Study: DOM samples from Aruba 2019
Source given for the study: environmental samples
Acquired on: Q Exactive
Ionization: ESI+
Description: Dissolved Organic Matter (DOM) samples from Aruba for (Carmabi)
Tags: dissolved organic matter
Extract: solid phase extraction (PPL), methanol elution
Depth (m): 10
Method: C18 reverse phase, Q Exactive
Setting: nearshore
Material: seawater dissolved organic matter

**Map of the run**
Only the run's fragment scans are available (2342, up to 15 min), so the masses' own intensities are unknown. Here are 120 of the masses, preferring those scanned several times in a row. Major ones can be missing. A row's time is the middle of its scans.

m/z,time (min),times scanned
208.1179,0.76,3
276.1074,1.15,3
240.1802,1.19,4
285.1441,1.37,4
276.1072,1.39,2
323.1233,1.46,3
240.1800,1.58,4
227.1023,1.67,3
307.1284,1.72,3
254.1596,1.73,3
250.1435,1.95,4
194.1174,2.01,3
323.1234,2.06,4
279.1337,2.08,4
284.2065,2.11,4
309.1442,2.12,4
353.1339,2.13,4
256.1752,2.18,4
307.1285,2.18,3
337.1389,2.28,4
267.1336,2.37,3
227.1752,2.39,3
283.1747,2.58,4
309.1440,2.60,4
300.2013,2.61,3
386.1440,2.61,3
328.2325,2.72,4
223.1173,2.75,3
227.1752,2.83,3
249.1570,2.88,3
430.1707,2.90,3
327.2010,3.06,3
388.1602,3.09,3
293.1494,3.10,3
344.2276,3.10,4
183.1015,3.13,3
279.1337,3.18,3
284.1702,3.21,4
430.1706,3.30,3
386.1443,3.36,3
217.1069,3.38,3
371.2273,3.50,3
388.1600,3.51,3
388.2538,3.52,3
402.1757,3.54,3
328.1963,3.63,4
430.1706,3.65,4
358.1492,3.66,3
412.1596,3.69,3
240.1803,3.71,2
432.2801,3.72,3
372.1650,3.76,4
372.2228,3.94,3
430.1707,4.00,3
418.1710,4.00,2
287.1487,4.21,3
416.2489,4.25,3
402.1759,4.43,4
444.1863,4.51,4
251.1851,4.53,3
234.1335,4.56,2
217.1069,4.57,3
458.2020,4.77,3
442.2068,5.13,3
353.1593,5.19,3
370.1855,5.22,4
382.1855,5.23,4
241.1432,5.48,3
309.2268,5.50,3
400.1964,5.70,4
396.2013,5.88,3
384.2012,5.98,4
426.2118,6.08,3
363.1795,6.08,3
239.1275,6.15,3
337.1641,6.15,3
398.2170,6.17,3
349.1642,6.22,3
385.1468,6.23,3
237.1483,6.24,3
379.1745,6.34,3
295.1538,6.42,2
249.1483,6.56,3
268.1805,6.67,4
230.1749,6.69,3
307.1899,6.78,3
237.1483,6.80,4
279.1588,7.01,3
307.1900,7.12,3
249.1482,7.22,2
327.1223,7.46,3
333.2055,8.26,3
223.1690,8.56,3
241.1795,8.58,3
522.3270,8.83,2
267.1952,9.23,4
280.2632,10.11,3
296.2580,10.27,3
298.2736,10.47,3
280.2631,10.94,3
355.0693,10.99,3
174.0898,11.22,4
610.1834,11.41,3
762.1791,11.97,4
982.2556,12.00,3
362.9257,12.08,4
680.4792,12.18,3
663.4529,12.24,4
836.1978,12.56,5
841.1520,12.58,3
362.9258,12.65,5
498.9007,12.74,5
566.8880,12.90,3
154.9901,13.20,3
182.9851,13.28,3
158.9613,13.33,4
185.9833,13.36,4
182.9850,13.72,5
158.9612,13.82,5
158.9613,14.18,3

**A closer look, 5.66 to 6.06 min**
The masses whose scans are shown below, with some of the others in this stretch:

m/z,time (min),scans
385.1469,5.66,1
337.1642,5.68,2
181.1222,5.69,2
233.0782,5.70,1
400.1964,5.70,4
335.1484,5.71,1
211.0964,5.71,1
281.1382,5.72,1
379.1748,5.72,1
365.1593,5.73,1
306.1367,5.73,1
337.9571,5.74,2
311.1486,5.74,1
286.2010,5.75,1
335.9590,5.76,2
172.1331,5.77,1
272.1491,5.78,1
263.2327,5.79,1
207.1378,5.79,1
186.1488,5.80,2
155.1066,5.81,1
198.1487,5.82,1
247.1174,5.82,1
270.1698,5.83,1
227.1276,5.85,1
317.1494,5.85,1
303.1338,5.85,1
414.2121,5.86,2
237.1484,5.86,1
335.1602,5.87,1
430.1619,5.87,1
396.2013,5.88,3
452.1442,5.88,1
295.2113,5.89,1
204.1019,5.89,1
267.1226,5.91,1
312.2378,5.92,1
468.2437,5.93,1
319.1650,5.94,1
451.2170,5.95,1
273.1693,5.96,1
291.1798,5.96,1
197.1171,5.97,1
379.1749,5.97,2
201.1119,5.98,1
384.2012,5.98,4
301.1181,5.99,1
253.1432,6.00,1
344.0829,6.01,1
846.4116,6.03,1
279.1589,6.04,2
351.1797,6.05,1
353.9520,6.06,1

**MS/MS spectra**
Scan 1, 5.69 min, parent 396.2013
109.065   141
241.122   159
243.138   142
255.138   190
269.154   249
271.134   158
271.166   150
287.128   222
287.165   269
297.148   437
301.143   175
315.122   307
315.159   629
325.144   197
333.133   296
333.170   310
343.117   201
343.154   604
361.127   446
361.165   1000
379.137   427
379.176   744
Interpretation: Ion formula C20H30NO7+; adduct and structure open.
Annotated peaks:
  109.065: C7H9O+
  243.138: C16H19O2+ (C4H11NO5 lost)
  255.138: C17H19O2+
  269.154: C18H21O2+
  287.128: C17H19O4+
  287.165: C18H23O3+ (C2H7NO4 lost)
  297.148: C19H21O3+
  301.143: C18H21O4+
  315.122: C18H19O5+
  315.159: C19H23O4+
  325.144: C20H21O4+
  333.133: C18H21O6+
  333.170: C19H25O5+ (CH5NO2 lost)
  343.154: C20H23O5+ (2 H2O + NH3 lost)
  361.165: C20H25O6+ (H2O + NH3 lost)
  379.176: C20H27O7+ (NH3 lost)

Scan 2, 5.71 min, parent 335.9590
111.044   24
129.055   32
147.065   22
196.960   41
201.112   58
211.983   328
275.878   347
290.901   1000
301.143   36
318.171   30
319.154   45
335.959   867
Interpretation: Ion formula C11H16Br2NO+; adduct and structure open.
Annotated peaks:
  211.983: C9H9BrO+•
  275.878: C8H6Br2O+•
  290.901: C9H9Br2O+ (C2H7N lost)
  335.959: precursor

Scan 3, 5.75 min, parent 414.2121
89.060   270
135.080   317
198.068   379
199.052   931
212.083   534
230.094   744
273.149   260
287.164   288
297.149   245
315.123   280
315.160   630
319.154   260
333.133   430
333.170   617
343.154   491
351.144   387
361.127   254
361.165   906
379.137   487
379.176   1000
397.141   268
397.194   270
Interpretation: C20H32NO8+; most likely C20H28O8 as [M+NH4]+. No structure assigned.
Annotated peaks:
  89.060: C4H9O2+
  135.080: C9H11O+
  198.068: C13H10O2+•
  212.083: C14H12O2+•
  273.149: C17H21O3+
  287.164: C18H23O3+
  297.149: C19H21O3+
  315.123: C18H19O5+
  315.160: C19H23O4+
  319.154: C18H23O5+
  333.133: C18H21O6+
  333.170: C19H25O5+
  343.154: C20H23O5+
  351.144: C18H23O7+
  361.165: C20H25O6+ (2 H2O + NH3 lost)
  379.176: C20H27O7+ (H2O + NH3 lost)

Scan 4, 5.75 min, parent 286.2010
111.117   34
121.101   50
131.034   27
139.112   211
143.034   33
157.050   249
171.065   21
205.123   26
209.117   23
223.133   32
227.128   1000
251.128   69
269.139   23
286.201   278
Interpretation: Ion formula C15H28NO4+; adduct and structure open.
Annotated peaks:
  121.101: C9H13+ (C6H15NO4 lost)
  139.112: C9H15O+ (C6H13NO3 lost)
  157.050: C7H9O4+ (C8H19N lost)
  227.128: C12H19O4+ (C3H9N lost)
  286.201: precursor

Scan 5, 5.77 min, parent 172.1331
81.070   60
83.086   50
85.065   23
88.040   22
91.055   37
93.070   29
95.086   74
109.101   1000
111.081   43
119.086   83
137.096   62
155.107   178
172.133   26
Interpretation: C9H18NO2+; most likely C9H14O2 as [M+NH4]+. No structure assigned.
Annotated peaks:
  81.070: C6H9+ (C3H9NO2 lost)
  83.086: C6H11+ (C3H7NO2 lost)
  95.086: C7H11+ (C2H7NO2 lost)
  109.101: C8H13+ (CH5NO2 lost)
  111.081: C7H11O+ (C2H7NO lost)
  119.086: C9H11+ (2 H2O + NH3 lost)
  137.096: C9H13O+ (H2O + NH3 lost)
  155.107: C9H15O2+ (NH3 lost)
  172.133: precursor

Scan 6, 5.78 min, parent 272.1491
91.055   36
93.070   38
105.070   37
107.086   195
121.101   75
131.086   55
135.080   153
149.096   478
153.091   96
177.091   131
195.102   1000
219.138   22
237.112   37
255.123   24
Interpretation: Ion formula C13H22NO5+; adduct and structure open.
Annotated peaks:
  107.086: C8H11+ (C5H11NO5 lost)
  121.101: C9H13+ (C4H9NO5 lost)
  131.086: C10H11+
  135.080: C9H11O+ (C4H11NO4 lost)
  149.096: C10H13O+ (C3H9NO4 lost)
  153.091: C9H13O2+ (C4H9NO3 lost)
  177.091: C11H13O2+
  195.102: C11H15O3+ (C2H7NO2 lost)

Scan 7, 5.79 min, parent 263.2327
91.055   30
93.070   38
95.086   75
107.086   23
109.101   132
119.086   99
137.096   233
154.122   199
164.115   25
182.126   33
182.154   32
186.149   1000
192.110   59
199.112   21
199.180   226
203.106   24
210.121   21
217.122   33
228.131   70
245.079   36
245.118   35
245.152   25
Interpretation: Ranked ion formulas (unconfirmed): C13H31N2O3+, score 0.30.

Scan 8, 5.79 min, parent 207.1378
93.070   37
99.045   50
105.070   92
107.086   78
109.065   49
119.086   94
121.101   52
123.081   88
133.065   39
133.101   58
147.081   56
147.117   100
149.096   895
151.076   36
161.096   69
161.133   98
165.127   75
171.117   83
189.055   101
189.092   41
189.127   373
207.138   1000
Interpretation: C13H19O2+; most likely C13H18O2 as [M+H]+. No structure assigned.
Ranked candidates for C13H18O2 [M+H]+:
  4-Oxo-b-ionone, CC(=O)C=CC1=C(C)C(=O)CCC1(C)C 0.07
  CC1=CCC2(O1)C(C)=CC(=O)CC2(C)C 0.06
  3,5,5-trimethyl-4-[(E)-3-oxobut-1-enyl]cyclohex-3-en-1-one, CC(=O)C=CC1=C(C)CC(=O)CC1(C)C 0.05
  something else 0.82
Annotated peaks:
  93.070: C7H9+ (C6H10O2 lost)
  99.045: C5H7O2+ (C8H12 lost)
  105.070: C8H9+ (C5H10O2 lost)
  107.086: C8H11+ (C5H8O2 lost)
  109.065: C7H9O+ (C6H10O lost)
  119.086: C9H11+ (C4H8O2 lost)
  121.101: C9H13+ (C4H6O2 lost)
  123.081: C8H11O+ (C5H8O lost)
  133.065: C9H9O+ (C4H10O lost)
  133.101: C10H13+ (C3H6O2 lost)
  147.081: C10H11O+ (C3H8O lost)
  147.117: C11H15+ (C2H4O2 lost)
  149.096: C10H13O+ (C3H6O lost)
  151.076: C9H11O2+ (C4H8 lost)
  161.096: C11H13O+ (C2H6O lost)
  161.133: C12H17+ (CH2O2 lost)
  165.127: C11H17O+ (C2H2O lost)
  171.117: C13H15+ (2 H2O lost)
  189.127: C13H17O+ (H2O lost)
  207.138: precursor

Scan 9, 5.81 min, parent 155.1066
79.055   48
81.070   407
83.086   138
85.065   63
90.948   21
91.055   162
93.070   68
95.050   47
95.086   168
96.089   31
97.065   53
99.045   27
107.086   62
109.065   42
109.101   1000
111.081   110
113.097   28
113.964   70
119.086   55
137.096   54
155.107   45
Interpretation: Appears at about the same time as scan 5, and together they fit one molecule, C9H14O2, as [M+NH4]+ there and [M+H]+ here. That would make the ion C9H15O2+.
Annotated peaks:
  79.055: C6H7+ (C3H8O2 lost)
  81.070: C6H9+ (C3H6O2 lost)
  83.086: C6H11+ (C3H4O2 lost)
  85.065: C5H9O+ (C4H6O lost)
  91.055: C7H7+
  93.070: C7H9+ (C2H6O2 lost)
  95.050: C6H7O+ (C3H8O lost)
  95.086: C7H11+ (C2H4O2 lost)
  97.065: C6H9O+ (C3H6O lost)
  107.086: C8H11+ (CH4O2 lost)
  109.065: C7H9O+ (C2H6O lost)
  109.101: C8H13+ (CH2O2 lost)
  111.081: C7H11O+ (C2H4O lost)
  119.086: C9H11+ (2 H2O lost)
  137.096: C9H13O+ (H2O lost)
  155.107: precursor

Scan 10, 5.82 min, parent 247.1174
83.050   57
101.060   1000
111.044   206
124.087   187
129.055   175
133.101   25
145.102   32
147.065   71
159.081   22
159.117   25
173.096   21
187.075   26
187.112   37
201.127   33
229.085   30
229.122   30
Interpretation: Ion formula probably C11H19O6+.
Annotated peaks:
  83.050: C5H7O+ (C6H12O5 lost)
  101.060: C5H9O2+ (C6H10O4 lost)
  111.044: C6H7O2+ (C5H12O4 lost)
  129.055: C6H9O3+ (C5H10O3 lost)
  147.065: C6H11O4+ (C5H8O2 lost)

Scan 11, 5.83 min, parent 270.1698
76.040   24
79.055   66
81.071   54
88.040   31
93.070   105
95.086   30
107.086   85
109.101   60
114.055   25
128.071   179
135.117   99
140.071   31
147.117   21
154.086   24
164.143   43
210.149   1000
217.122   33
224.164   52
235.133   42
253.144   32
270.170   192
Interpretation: C14H24NO4+; most likely C14H23NO4 as [M+H]+. No structure assigned.
Ranked candidates for C14H23NO4 [M+H]+:
  CC(C)=CCCC(C)=CCNC(CC(=O)O)C(=O)O 0.08
  CCC=CCC=CCCCNC(CC(=O)O)C(=O)O (in silico) 0.03
  something else 0.89
Annotated peaks:
  79.055: C6H7+ (C8H17NO4 lost)
  81.071: C6H9+ (C8H15NO4 lost)
  93.070: C7H9+ (C7H15NO4 lost)
  107.086: C8H11+ (C6H13NO4 lost)
  109.101: C8H13+ (C6H11NO4 lost)
  128.071: C6H10NO2+ (C8H14O2 lost)
  135.117: C10H15+ (C4H9NO4 lost)
  164.143: C11H18N+ (C3H6O4 lost)
  210.149: C12H20NO2+ (C2H4O2 lost)
  224.164: C13H22NO2+ (CH2O2 lost)
  235.133: C14H19O3+ (H2O + NH3 lost)
  270.170: precursor

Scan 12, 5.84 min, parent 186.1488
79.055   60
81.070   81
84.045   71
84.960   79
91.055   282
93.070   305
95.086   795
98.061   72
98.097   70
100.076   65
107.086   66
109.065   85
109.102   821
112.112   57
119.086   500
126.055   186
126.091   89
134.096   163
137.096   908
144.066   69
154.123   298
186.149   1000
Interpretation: Ion formula C10H20NO2+; adduct and structure open.
Annotated peaks:
  79.055: C6H7+
  81.070: C6H9+ (C4H11NO2 lost)
  84.045: C4H6NO+ (C6H14O lost)
  91.055: C7H7+
  93.070: C7H9+
  95.086: C7H11+ (C3H9NO2 lost)
  98.061: C5H8NO+ (C5H12O lost)
  98.097: C6H12N+ (C4H8O2 lost)
  100.076: C5H10NO+ (C5H10O lost)
  107.086: C8H11+
  109.065: C7H9O+
  109.102: C8H13+ (C2H7NO2 lost)
  112.112: C7H14N+ (C3H6O2 lost)
  119.086: C9H11+
  126.091: C7H12NO+ (C3H8O lost)
  134.096: C9H12N+
  137.096: C9H13O+
  154.123: C9H16NO+ (CH4O lost)
  186.149: precursor

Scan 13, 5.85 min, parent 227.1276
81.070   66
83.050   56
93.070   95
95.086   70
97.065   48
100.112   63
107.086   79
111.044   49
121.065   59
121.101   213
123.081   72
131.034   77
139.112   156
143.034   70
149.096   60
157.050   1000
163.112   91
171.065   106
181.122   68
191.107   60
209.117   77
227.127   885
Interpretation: Ion formula C12H19O4+; adduct and structure open.
Annotated peaks:
  81.070: C6H9+ (C6H10O4 lost)
  83.050: C5H7O+ (C7H12O3 lost)
  93.070: C7H9+ (C5H10O4 lost)
  95.086: C7H11+ (C5H8O4 lost)
  97.065: C6H9O+ (C6H10O3 lost)
  107.086: C8H11+ (C4H8O4 lost)
  111.044: C6H7O2+ (C6H12O2 lost)
  121.065: C8H9O+ (C4H10O3 lost)
  121.101: C9H13+ (C3H6O4 lost)
  123.081: C8H11O+ (C4H8O3 lost)
  131.034: C5H7O4+ (C7H12 lost)
  139.112: C9H15O+ (C3H4O3 lost)
  143.034: C6H7O4+ (C6H12 lost)
  149.096: C10H13O+ (C2H6O3 lost)
  157.050: C7H9O4+ (C5H10 lost)
  163.112: C11H15O+ (CH2O2 + H2O lost)
  171.065: C8H11O4+ (C4H8 lost)
  181.122: C11H17O2+ (CH2O2 lost)
  191.107: C12H15O2+ (2 H2O lost)
  209.117: C12H17O3+ (H2O lost)
  227.127: precursor

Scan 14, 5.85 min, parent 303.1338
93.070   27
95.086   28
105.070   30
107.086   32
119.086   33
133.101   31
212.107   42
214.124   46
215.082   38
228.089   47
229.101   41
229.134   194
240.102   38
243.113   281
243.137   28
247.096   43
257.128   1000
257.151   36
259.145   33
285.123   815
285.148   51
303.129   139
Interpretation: Ion formula C16H19N2O4+; adduct and structure open.
Annotated peaks:
  212.107: C14H14NO+ (C2H5NO3 lost)
  214.124: C14H16NO+ (C2H3NO3 lost)
  229.134: C14H17N2O+ (C2H2O3 lost)
  243.113: C14H15N2O2+ (C2H4O2 lost)
  247.096: C14H15O4+ (C2H4N2 lost)
  257.128: C15H17N2O2+ (CH2O2 lost)
  285.123: C16H17N2O3+ (H2O lost)

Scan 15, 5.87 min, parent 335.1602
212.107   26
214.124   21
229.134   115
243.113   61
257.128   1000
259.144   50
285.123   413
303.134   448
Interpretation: C17H23N2O5+; most likely C17H22N2O5 as [M+H]+. No structure assigned.
Annotated peaks:
  229.134: C14H17N2O+ (C3H6O4 lost)
  243.113: C14H15N2O2+ (C3H8O3 lost)
  257.128: C15H17N2O2+ (C2H6O3 lost)
  259.144: C15H19N2O2+ (C2H4O3 lost)
  285.123: C16H17N2O3+
  303.134: C16H19N2O4+ (CH4O lost)

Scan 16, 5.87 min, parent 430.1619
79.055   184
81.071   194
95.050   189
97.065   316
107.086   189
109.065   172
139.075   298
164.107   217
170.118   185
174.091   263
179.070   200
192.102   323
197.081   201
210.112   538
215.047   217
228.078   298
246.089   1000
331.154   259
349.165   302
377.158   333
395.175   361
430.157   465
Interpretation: Reads as calcium adduct ion (CaC17H30N2O8+).

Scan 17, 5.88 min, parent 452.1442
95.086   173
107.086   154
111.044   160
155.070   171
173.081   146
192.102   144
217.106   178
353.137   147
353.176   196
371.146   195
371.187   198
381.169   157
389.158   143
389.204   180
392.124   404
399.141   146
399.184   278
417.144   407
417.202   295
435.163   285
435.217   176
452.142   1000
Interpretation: Neutral losses: C2H4O2 to 392.124. Fragments with one fitting formula: 155.070 C8H11O3+, 111.044 C6H7O2+, 107.086 C8H11+, 95.086 C7H11+.

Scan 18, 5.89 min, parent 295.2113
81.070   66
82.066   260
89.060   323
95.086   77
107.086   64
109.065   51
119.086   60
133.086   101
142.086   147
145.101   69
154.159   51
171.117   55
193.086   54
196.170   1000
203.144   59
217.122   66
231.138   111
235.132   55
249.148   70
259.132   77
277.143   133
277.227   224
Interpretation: Ion formula probably C14H31O6+. Some main peaks are unassigned, so the spectrum may be mixed.

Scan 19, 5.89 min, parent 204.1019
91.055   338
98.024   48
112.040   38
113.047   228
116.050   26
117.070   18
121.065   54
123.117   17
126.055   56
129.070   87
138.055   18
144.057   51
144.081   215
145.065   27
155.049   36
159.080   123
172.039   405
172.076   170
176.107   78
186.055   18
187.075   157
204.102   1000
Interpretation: Ion formula C12H14NO2+; adduct and structure open.
Ranked candidates for C12H13NO2 [M+H]+:
  2-benzyl-3-methoxy-1,2-dihydropyrrol-5-one, COC1=CC(=O)NC1Cc1ccccc1 0.43
  something else 0.57
Annotated peaks:
  91.055: C7H7+ (C5H7NO2 lost)
  98.024: C4H4NO2+ (C8H10 lost)
  112.040: C5H6NO2+ (C7H8 lost)
  116.050: C8H6N+ (C4H8O2 lost)
  117.070: C9H9+ (C3H5NO2 lost)
  121.065: C8H9O+ (C4H5NO lost)
  126.055: C6H8NO2+ (C6H6 lost)
  129.070: C10H9+ (C2H5NO2 lost)
  138.055: C7H8NO2+ (C5H6 lost)
  144.057: C10H8O+•
  144.081: C10H10N+ (C2H4O2 lost)
  145.065: C10H9O+ (C2H5NO lost)
  155.049: C11H7O+
  159.080: C11H11O+ (CH3NO lost)
  172.076: C11H10NO+ (CH4O lost)
  176.107: C11H14NO+ (CO lost)
  187.075: C12H11O2+ (NH3 lost)
  204.102: precursor

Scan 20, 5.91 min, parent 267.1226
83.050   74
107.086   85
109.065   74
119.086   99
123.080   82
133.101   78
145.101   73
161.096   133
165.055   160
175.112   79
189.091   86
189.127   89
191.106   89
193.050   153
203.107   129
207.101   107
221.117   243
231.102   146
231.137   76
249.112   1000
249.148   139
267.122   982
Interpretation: C14H19O5+; most likely C14H18O5 as [M+H]+. No structure assigned.
Annotated peaks:
  83.050: C5H7O+ (C9H12O4 lost)
  107.086: C8H11+ (C6H8O5 lost)
  109.065: C7H9O+ (C7H10O4 lost)
  119.086: C9H11+ (C5H8O5 lost)
  123.080: C8H11O+ (C6H8O4 lost)
  133.101: C10H13+ (C4H6O5 lost)
  145.101: C11H13+ (C3H6O5 lost)
  161.096: C11H13O+ (C3H6O4 lost)
  165.055: C9H9O3+ (C5H10O2 lost)
  175.112: C12H15O+ (C2H4O4 lost)
  189.091: C12H13O2+ (C2H6O3 lost)
  189.127: C13H17O+ (CH2O4 lost)
  191.106: C12H15O2+ (C2H4O3 lost)
  193.050: C10H9O4+ (C4H10O lost)
  203.107: C13H15O2+ (CH2O2 + H2O lost)
  207.101: C12H15O3+ (C2H4O2 lost)
  221.117: C13H17O3+ (CH2O2 lost)
  231.102: C14H15O3+ (2 H2O lost)
  249.112: C14H17O4+ (H2O lost)
  267.122: precursor

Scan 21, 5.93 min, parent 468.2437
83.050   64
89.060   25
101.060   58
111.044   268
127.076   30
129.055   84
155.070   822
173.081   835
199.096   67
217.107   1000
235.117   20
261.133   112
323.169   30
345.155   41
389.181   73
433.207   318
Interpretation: C20H38NO11+; most likely C20H34O11 as [M+NH4]+. No structure assigned.
Ranked candidates for C20H34O11 [M+NH4]+:
  O=C(O)CCCCC(=O)OCCOCCOCCOCCOC(=O)CCCCC(=O)O 0.07
  O=C(CCCCC(=O)OCCOCCOC(=O)CCCCC(=O)OCCO)OCCO (in silico) 0.05
  something else 0.88
Annotated peaks:
  83.050: C5H7O+
  101.060: C5H9O2+
  111.044: C6H7O2+
  129.055: C6H9O3+
  155.070: C8H11O3+
  173.081: C8H13O4+
  199.096: C10H15O4+
  217.107: C10H17O5+
  261.133: C12H21O6+
  389.181: C18H29O9+
  433.207: C20H33O10+ (H2O + NH3 lost)

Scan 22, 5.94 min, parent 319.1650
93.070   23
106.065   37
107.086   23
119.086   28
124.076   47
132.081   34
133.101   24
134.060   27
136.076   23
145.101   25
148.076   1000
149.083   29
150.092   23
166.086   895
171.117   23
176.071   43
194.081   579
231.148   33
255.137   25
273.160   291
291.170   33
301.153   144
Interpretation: C17H23N2O4+; most likely C17H22N2O4 as [M+H]+. No structure assigned.
Annotated peaks:
  124.076: C7H10NO+ (C10H13NO3 lost)
  148.076: C9H10NO+ (C8H13NO3 lost)
  166.086: C9H12NO2+ (C8H11NO2 lost)
  176.071: C10H10NO2+ (C7H13NO2 lost)
  194.081: C10H12NO3+ (C7H11NO lost)
  273.160: C16H21N2O2+ (CH2O2 lost)

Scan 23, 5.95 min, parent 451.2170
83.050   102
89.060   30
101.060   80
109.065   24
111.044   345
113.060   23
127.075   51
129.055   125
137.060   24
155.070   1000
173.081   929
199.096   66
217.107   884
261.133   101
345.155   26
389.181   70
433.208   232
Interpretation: Elutes with scan 21, and together they fit one molecule, C20H34O11, as [M+NH4]+ there and [M+H]+ here. That would make the ion C20H35O11+.
Ranked candidates for C20H34O11 [M+H]+:
  O=C(O)CCCCC(=O)OCCOCCOC(=O)CCCCC(=O)OCCOCCO (in silico) 0.08
  O=C(CCCCC(=O)OCCOCCOC(=O)CCCCC(=O)OCCO)OCCO (in silico) 0.06
  something else 0.86
Annotated peaks:
  83.050: C5H7O+
  101.060: C5H9O2+
  111.044: C6H7O2+
  127.075: C7H11O2+
  129.055: C6H9O3+
  155.070: C8H11O3+
  173.081: C8H13O4+
  199.096: C10H15O4+
  217.107: C10H17O5+
  261.133: C12H21O6+ (C8H14O5 lost)
  389.181: C18H29O9+ (C2H6O2 lost)
  433.208: C20H33O10+ (H2O lost)

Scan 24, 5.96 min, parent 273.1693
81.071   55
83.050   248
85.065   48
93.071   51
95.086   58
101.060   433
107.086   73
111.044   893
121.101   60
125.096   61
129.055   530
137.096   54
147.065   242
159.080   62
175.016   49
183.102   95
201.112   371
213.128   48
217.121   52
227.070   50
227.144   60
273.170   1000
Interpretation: Ion formula C14H25O5+; adduct and structure open.
Annotated peaks:
  81.071: C6H9+ (C8H16O5 lost)
  83.050: C5H7O+ (C9H18O4 lost)
  85.065: C5H9O+ (C9H16O4 lost)
  93.071: C7H9+ (C7H16O5 lost)
  95.086: C7H11+ (C7H14O5 lost)
  101.060: C5H9O2+ (C9H16O3 lost)
  107.086: C8H11+ (C6H14O5 lost)
  111.044: C6H7O2+ (C8H18O3 lost)
  121.101: C9H13+ (C5H12O5 lost)
  125.096: C8H13O+ (C6H12O4 lost)
  129.055: C6H9O3+ (C8H16O2 lost)
  137.096: C9H13O+ (C5H12O4 lost)
  147.065: C6H11O4+ (C8H14O lost)
  159.080: C11H11O+
  183.102: C10H15O3+ (C4H10O2 lost)
  201.112: C10H17O4+ (C4H8O lost)
  273.170: precursor

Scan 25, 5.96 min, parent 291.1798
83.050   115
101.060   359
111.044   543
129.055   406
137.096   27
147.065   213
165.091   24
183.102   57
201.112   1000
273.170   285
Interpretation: C14H27O6+; most likely C14H26O6 as [M+H]+. No structure assigned.
Ranked candidates for C14H26O6 [M+H]+:
  AA-BD2 linear, O=C(CCCCC(=O)OCCCCO)OCCCCO 0.12
  bis(3-hydroxybutyl) hexanedioate, CC(O)CCOC(=O)CCCCC(=O)OCCC(C)O 0.06
  bis(3-hydroxy-2-methylpropyl) hexanedioate, CC(CO)COC(=O)CCCCC(=O)OCC(C)CO 0.03
  something else 0.79
Annotated peaks:
  83.050: C5H7O+
  101.060: C5H9O2+ (C9H18O4 lost)
  111.044: C6H7O2+
  129.055: C6H9O3+ (C8H18O3 lost)
  147.065: C6H11O4+ (C8H16O2 lost)
  201.112: C10H17O4+ (C4H10O2 lost)
  273.170: C14H25O5+ (H2O lost)

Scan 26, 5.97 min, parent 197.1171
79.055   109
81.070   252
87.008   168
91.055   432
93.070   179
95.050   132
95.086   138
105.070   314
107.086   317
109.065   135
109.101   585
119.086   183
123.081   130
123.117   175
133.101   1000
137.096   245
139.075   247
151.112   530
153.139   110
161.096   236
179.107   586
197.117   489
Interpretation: Ion formula C11H17O3+; adduct and structure open.
Ranked candidates for C11H16O3 [M+H]+:
  Loliolide, CC1(C)CC(O)CC2(C)OC(=O)C=C12 0.27
  1-oxacyclododec-9-ene-2,12-dione, O=C1CC=CCCCCCCC(=O)O1 0.04
  something else 0.69
Annotated peaks:
  79.055: C6H7+ (C5H10O3 lost)
  81.070: C6H9+ (C5H8O3 lost)
  87.008: C3H3O3+ (C8H14 lost)
  91.055: C7H7+ (C4H10O3 lost)
  93.070: C7H9+ (C4H8O3 lost)
  95.050: C6H7O+ (C5H10O2 lost)
  95.086: C7H11+ (C4H6O3 lost)
  105.070: C8H9+ (C3H8O3 lost)
  107.086: C8H11+ (C3H6O3 lost)
  109.065: C7H9O+ (C4H8O2 lost)
  109.101: C8H13+ (C3H4O3 lost)
  119.086: C9H11+ (C2H6O3 lost)
  123.081: C8H11O+ (C3H6O2 lost)
  123.117: C9H15+ (C2H2O3 lost)
  133.101: C10H13+ (CH2O2 + H2O lost)
  137.096: C9H13O+ (C2H4O2 lost)
  139.075: C8H11O2+ (C3H6O lost)
  151.112: C10H15O+ (CH2O2 lost)
  161.096: C11H13O+ (2 H2O lost)
  179.107: C11H15O2+ (H2O lost)
  197.117: precursor

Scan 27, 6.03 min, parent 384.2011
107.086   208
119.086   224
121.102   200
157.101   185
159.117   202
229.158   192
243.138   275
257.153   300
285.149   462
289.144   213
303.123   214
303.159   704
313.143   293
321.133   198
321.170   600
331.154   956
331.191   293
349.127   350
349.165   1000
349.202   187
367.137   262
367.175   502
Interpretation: C19H30NO7+; most likely C19H26O7 as [M+NH4]+. No structure assigned.
Annotated peaks:
  107.086: C8H11+
  119.086: C9H11+
  121.102: C9H13+
  157.101: C12H13+
  159.117: C12H15+
  243.138: C16H19O2+
  257.153: C17H21O2+
  285.149: C18H21O3+
  289.144: C17H21O4+
  303.123: C17H19O5+
  303.159: C18H23O4+
  313.143: C19H21O4+
  321.133: C17H21O6+
  321.170: C18H25O5+ (CH5NO2 lost)
  331.154: C19H23O5+ (2 H2O + NH3 lost)
  349.165: C19H25O6+ (H2O + NH3 lost)
  367.175: C19H27O7+ (NH3 lost)

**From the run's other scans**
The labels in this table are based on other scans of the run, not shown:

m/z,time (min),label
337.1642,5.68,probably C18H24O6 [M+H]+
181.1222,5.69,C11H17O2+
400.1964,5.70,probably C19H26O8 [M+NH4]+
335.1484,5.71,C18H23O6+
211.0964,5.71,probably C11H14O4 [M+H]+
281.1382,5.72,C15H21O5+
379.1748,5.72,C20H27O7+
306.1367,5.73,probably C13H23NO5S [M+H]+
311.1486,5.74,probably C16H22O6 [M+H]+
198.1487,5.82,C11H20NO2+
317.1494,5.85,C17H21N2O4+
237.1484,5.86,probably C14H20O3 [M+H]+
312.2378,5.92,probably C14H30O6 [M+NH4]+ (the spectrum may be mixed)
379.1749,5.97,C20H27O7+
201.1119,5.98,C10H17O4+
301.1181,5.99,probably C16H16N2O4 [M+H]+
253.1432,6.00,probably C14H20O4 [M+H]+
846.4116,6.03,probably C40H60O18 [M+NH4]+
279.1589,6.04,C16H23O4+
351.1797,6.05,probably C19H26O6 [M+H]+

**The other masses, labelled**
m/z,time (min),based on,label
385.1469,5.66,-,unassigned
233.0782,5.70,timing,probably [M+Na]+ of the molecule that gives 211.0964 (C11H14O4)
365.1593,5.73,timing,probably [M+H-H2O]+ of the molecule that gives 400.1964 (C19H26O8)
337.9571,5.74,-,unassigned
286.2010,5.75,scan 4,C15H28NO4+
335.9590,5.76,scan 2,C11H16Br2NO+
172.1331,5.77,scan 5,probably C9H14O2 [M+NH4]+
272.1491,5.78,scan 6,C13H22NO5+
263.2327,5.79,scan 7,unassigned
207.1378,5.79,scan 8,probably C13H18O2 [M+H]+
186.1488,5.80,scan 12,C10H20NO2+
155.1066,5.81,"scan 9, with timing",probably [M+H]+ of the molecule that gives 172.1331 (C9H14O2)
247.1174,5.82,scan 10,tentatively C11H19O6+
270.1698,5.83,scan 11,probably C14H23NO4 [M+H]+
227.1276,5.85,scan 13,C12H19O4+
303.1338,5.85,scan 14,C16H19N2O4+
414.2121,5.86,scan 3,probably C20H28O8 [M+NH4]+
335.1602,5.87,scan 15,probably C17H22N2O5 [M+H]+
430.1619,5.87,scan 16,probably a calcium adduct ion
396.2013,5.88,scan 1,C20H30NO7+
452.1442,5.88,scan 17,unassigned
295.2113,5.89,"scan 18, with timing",probably [M+H]+ of the molecule that gives 312.2378 (C14H30O6)
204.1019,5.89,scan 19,C12H14NO2+
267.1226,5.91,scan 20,probably C14H18O5 [M+H]+
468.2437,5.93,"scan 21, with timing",probably [M+NH4]+ of the molecule that gives 451.2170 (C20H34O11)
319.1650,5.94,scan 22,probably C17H22N2O4 [M+H]+
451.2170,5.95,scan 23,probably C20H34O11 [M+H]+
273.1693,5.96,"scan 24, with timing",probably [M+H-H2O]+ of the molecule that gives 291.1798 (C14H26O6)
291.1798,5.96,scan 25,probably C14H26O6 [M+H]+
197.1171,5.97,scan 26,C11H17O3+
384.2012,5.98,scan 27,probably C19H26O7 [M+NH4]+
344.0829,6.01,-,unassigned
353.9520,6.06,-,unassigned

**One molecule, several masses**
- At 5.70 min, 2 masses probably come from one molecule, C19H26O8: 400.1964 [M+NH4]+ and 365.1593 [M+H-H2O]+.
- At 5.71 min, 2 masses probably come from one molecule, C11H14O4: 211.0964 [M+H]+ and 233.0782 [M+Na]+.
- At 5.77 min, 2 masses probably come from one molecule, C9H14O2: 172.1331 [M+NH4]+ and 155.1066 [M+H]+.
- At 5.92 min, 2 masses probably come from one molecule, C14H30O6: 312.2378 [M+NH4]+ and 295.2113 [M+H]+.
- At 5.95 min, 2 masses probably come from one molecule, C20H34O11: 451.2170 [M+H]+ and 468.2437 [M+NH4]+.
- At 5.96 min, 2 masses probably come from one molecule, C14H26O6: 291.1798 [M+H]+ and 273.1693 [M+H-H2O]+.